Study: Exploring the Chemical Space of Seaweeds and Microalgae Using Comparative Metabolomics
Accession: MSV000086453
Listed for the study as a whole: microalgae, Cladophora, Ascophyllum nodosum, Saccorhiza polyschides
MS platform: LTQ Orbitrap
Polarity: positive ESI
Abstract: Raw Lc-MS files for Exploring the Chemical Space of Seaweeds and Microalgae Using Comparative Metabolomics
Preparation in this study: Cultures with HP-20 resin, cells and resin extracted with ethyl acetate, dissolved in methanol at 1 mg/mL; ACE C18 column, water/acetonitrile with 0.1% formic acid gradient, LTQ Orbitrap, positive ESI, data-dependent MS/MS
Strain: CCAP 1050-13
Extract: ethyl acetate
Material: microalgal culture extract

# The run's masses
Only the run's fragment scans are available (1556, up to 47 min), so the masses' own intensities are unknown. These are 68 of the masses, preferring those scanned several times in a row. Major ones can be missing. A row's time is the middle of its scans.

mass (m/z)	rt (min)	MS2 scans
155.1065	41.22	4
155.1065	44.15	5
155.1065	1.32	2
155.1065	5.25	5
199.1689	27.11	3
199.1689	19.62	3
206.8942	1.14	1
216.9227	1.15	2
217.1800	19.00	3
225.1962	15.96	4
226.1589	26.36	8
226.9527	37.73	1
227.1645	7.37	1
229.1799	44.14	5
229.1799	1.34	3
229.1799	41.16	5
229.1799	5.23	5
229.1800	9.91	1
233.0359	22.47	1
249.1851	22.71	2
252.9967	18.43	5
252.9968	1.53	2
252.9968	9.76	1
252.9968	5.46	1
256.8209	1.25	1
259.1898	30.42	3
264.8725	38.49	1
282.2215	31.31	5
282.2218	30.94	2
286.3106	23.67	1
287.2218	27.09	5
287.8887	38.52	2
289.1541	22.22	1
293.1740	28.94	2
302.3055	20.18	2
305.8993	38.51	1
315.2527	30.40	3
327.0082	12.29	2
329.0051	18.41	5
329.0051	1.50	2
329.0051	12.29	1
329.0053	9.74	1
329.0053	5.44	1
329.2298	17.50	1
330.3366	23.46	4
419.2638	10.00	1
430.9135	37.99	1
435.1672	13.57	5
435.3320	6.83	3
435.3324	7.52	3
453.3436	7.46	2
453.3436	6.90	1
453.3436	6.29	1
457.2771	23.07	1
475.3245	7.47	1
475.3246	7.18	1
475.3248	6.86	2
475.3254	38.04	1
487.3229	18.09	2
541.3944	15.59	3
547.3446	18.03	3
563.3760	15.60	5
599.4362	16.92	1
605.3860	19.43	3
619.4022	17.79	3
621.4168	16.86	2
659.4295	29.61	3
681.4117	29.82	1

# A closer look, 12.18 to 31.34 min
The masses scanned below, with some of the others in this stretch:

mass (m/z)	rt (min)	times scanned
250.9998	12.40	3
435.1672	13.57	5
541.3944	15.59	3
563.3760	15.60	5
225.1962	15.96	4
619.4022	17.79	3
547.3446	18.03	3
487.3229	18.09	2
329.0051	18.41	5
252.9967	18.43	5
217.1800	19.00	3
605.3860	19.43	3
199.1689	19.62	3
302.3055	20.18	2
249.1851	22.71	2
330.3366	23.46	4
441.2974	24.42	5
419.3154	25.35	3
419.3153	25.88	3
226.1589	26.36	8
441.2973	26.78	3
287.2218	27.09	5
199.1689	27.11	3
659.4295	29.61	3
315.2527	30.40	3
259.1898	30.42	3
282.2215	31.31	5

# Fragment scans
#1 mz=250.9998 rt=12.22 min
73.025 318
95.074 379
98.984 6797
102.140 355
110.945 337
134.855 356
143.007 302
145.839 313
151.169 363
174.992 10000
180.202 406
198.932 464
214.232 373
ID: The ion is C6H14Cl2O4P+. May be an in-source fragment. (p = 0.97)

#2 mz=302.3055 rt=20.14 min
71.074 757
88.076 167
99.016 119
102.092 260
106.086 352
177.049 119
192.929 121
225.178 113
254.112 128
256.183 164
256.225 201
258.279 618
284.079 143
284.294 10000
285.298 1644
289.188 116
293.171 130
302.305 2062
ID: The ion is C18H40NO2+. (p = 1.00).
Peaks:
- 302.305 precursor
- 284.294 C18H38NO+
- 258.279 C16H36NO+

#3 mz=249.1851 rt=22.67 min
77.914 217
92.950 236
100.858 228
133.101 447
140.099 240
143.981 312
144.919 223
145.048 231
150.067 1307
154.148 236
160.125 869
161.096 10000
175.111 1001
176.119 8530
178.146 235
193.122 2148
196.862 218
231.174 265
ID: The ion is C16H25O2+. (p = 0.96).
Peaks:
- 193.122 C12H17O2+
- 176.119 C12H16O+•
- 175.111 C12H15O+
- 161.096 C11H13O+
- 150.067 C9H10O2+•
- 133.101 C10H13+

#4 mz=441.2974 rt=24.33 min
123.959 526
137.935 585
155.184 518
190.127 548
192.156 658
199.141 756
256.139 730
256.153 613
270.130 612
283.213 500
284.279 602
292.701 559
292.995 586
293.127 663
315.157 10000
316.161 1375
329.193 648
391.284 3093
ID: Likely formula C26H42O4 ([M+Na]+, ion C26H42NaO4+). (p = 0.91). Likely class: Benzene and substituted derivatives. This ion alone may not settle the call.
Peaks:
- 391.284 C24H39O4+
- 315.157 C17H24NaO4+

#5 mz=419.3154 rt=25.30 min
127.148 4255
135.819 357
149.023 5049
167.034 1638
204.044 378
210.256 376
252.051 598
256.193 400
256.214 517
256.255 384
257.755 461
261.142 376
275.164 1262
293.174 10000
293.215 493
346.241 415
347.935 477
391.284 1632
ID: Likely formula C26H42O4 ([M+H]+, ion C26H43O4+). (p = 0.95). Likely class: Benzene and substituted derivatives.
Peaks:
- 391.284 C24H39O4+
- 293.174 C17H25O4+
- 275.164 C17H23O3+
- 167.034 C8H7O4+
- 149.023 C8H5O3+
- 127.148 C9H19+
Ranked candidates for C26H42O4 [M+H]+:
- 0.25 Diisononyl phthalate, CC(C)CCCCCCOC(=O)c1ccccc1C(=O)OCCCCCCC(C)C
- 0.11 Bis(3,5,5-trimethylhexyl) phthalate, CC(CCOC(=O)c1ccccc1C(=O)OCCC(C)CC(C)(C)C)CC(C)(C)C
- 0.09 bis(3,5,5-trimethylhexyl) benzene-1,4-dicarboxylate, CC(CCOC(=O)c1ccc(C(=O)OCCC(C)CC(C)(C)C)cc1)CC(C)(C)C
- 0.04 Di(2,6-dimethyl-4-heptyl) phthalate, CC(C)CC(CC(C)C)OC(=O)c1ccccc1C(=O)OC(CC(C)C)CC(C)C
- 0.51 not listed

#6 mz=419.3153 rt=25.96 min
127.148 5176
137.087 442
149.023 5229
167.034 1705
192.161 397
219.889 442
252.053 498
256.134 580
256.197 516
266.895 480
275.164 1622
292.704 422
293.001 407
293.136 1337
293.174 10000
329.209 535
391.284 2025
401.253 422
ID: Likely formula C26H42O4 ([M+H]+, ion C26H43O4+). (p = 0.93).
Peaks:
- 391.284 C24H39O4+
- 293.174 C17H25O4+
- 275.164 C17H23O3+
- 167.034 C8H7O4+
- 149.023 C8H5O3+
- 127.148 C9H19+
Ranked candidates for C26H42O4 [M+H]+:
- 0.25 Diisononyl phthalate, CC(C)CCCCCCOC(=O)c1ccccc1C(=O)OCCCCCCC(C)C
- 0.11 Bis(3,5,5-trimethylhexyl) phthalate, CC(CCOC(=O)c1ccccc1C(=O)OCCC(C)CC(C)(C)C)CC(C)(C)C
- 0.09 bis(3,5,5-trimethylhexyl) benzene-1,4-dicarboxylate, CC(CCOC(=O)c1ccc(C(=O)OCCC(C)CC(C)(C)C)cc1)CC(C)(C)C
- 0.04 Di(2,6-dimethyl-4-heptyl) phthalate, CC(C)CC(CC(C)C)OC(=O)c1ccccc1C(=O)OC(CC(C)C)CC(C)C
- 0.51 not listed

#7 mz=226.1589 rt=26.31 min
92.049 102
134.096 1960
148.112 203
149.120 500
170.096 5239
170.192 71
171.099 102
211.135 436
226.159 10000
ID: The ion is C16H20N+. (p = 1.00). Likely class: Benzene and substituted derivatives.
Peaks:
- 226.159 precursor
- 170.096 C12H12N+
- 134.096 C9H12N+

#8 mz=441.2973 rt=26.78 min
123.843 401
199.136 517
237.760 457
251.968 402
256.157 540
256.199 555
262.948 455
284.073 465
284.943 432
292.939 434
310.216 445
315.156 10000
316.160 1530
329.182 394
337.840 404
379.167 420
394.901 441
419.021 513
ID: Likely formula C26H42O4 ([M+Na]+, ion C26H42NaO4+). (p = 0.91). Likely class: Benzene and substituted derivatives. This ion alone may not settle the call.
Peaks:
- 315.156 C17H24NaO4+

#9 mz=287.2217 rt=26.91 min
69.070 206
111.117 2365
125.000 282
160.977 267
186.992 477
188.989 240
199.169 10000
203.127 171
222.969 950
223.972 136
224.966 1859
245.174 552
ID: Likely formula C16H30O4 ([M+H]+, ion C16H31O4+). (p = 1.00).
Peaks:
- 245.174 C13H25O4+
- 199.169 C12H23O2+
- 111.117 C8H15+
Ranked candidates for C16H30O4 [M+H]+:
- 0.19 2,2,4-Trimethyl-1,3-pentadienol diisobutyrate, CC(C)C(=O)OCC(C)(C)C(OC(=O)C(C)C)C(C)C
- 0.04 CCCOC(=O)C(C)(C)CCC(C)(C)C(=O)OCCC (in silico)
- 0.03 dipropyl 2-(2-methylpropyl)-2-propan-2-ylpropanedioate, CCCOC(=O)C(CC(C)C)(C(=O)OCCC)C(C)C
- 0.74 not listed

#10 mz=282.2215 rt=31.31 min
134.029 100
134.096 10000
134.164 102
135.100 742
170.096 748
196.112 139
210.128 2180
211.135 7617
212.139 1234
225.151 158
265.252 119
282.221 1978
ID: Likely formula C20H27N ([M+H]+, ion C20H28N+). (p = 0.99).
Peaks:
- 282.221 precursor
- 211.135 C15H17N+•
- 210.128 C15H16N+
- 170.096 C12H12N+
- 134.096 C9H12N+
Ranked candidates for C20H27N [M+H]+:
- 0.32 N-phenyl-4-(2,4,4-trimethylpentan-2-yl)aniline, CC(C)(C)CC(C)(C)c1ccc(Nc2ccccc2)cc1
- 0.04 DBDPA, CC(C)(C)c1ccc(Nc2ccc(C(C)(C)C)cc2)cc1
- 0.64 not listed

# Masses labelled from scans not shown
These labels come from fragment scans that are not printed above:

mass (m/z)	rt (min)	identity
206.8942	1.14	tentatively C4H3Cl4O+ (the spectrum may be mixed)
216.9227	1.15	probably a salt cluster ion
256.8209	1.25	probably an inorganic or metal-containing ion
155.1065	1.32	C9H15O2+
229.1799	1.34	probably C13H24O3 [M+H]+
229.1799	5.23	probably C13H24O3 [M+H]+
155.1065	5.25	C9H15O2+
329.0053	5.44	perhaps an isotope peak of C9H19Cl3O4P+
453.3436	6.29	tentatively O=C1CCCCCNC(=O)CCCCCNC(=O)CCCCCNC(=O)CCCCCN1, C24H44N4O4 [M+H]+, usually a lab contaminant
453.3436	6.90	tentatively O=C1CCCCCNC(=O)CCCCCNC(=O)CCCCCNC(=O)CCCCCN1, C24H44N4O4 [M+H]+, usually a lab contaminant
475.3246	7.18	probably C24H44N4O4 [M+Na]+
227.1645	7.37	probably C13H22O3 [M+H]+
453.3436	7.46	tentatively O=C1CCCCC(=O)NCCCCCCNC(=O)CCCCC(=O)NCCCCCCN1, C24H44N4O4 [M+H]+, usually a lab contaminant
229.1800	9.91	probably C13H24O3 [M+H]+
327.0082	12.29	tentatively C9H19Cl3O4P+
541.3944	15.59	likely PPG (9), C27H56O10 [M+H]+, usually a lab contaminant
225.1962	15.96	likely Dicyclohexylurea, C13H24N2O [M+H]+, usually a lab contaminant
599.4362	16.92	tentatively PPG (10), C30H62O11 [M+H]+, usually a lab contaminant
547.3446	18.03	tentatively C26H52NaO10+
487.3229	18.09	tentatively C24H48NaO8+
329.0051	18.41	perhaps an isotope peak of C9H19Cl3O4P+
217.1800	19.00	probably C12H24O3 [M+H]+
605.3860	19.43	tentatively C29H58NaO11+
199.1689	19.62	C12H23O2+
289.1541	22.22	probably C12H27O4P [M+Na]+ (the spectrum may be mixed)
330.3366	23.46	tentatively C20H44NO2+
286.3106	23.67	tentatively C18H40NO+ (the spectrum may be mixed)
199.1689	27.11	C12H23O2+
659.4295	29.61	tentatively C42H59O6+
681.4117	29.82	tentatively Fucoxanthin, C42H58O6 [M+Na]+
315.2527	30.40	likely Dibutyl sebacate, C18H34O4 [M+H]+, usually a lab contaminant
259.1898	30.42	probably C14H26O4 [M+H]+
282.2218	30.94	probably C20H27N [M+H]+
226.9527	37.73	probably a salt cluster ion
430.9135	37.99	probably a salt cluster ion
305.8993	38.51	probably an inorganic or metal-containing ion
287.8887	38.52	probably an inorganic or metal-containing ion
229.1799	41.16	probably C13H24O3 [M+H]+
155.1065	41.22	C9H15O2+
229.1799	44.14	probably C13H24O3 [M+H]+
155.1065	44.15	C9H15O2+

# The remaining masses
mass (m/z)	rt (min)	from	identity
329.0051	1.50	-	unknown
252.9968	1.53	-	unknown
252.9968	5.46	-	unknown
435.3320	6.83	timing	probably [M+H-H2O]+ of the molecule that gives 453.3436 (tentatively O=C1CCCCCNC(=O)CCCCCNC(=O)CCCCCNC(=O)CCCCCN1), usually a lab contaminant
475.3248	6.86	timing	probably [M+Na]+ of the molecule that gives 453.3436 (tentatively O=C1CCCCCNC(=O)CCCCCNC(=O)CCCCCNC(=O)CCCCCN1), usually a lab contaminant
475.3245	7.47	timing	probably [M+Na]+ of the molecule that gives 453.3436 (tentatively O=C1CCCCC(=O)NCCCCCCNC(=O)CCCCC(=O)NCCCCCCN1), usually a lab contaminant
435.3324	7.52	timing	probably [M+H-H2O]+ of the molecule that gives 453.3436 (tentatively O=C1CCCCC(=O)NCCCCCCNC(=O)CCCCC(=O)NCCCCCCN1), usually a lab contaminant
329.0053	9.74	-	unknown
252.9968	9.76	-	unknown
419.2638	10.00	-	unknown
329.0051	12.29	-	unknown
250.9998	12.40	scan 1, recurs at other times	probably C6H14Cl2O4P+ (perhaps background, or a peak's tail)
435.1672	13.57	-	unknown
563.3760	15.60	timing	probably [M+Na]+ of the molecule that gives 541.3944 (likely PPG (9)), usually a lab contaminant
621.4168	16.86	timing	probably [M+Na]+ of the molecule that gives 599.4362 (tentatively PPG (10)), usually a lab contaminant
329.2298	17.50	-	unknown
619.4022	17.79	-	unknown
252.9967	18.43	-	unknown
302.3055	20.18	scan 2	C18H40NO2+
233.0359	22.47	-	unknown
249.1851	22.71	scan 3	C16H25O2+
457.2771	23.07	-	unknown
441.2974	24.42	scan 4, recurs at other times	probably C26H42O4 [M+Na]+ (perhaps background, or a peak's tail)
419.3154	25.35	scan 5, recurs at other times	probably C26H42O4 [M+H]+ (perhaps background, or a peak's tail)
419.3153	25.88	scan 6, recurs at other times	probably C26H42O4 [M+H]+ (perhaps background, or a peak's tail)
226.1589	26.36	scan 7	C16H20N+
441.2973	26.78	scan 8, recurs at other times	probably C26H42O4 [M+Na]+ (perhaps background, or a peak's tail)
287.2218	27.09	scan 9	probably C16H30O4 [M+H]+
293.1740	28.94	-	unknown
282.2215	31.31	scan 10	probably C20H27N [M+H]+
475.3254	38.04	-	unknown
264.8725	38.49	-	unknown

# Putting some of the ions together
- At 6.90 min, 3 masses probably come from one molecule, tentatively O=C1CCCCCNC(=O)CCCCCNC(=O)CCCCCNC(=O)CCCCCN1 (C24H44N4O4), usually a lab contaminant: 453.3436 [M+H]+, 475.3248 [M+Na]+ and 435.3320 [M+H-H2O]+.
- At 7.46 min, 3 masses probably come from one molecule, tentatively O=C1CCCCC(=O)NCCCCCCNC(=O)CCCCC(=O)NCCCCCCN1 (C24H44N4O4), usually a lab contaminant: 453.3436 [M+H]+, 475.3245 [M+Na]+ and 435.3324 [M+H-H2O]+.
- At 15.59 min, 2 masses probably come from one molecule, likely PPG (9) (C27H56O10), usually a lab contaminant: 541.3944 [M+H]+ and 563.3760 [M+Na]+.
- At 16.92 min, 2 masses probably come from one molecule, tentatively PPG (10) (C30H62O11), usually a lab contaminant: 599.4362 [M+H]+ and 621.4168 [M+Na]+.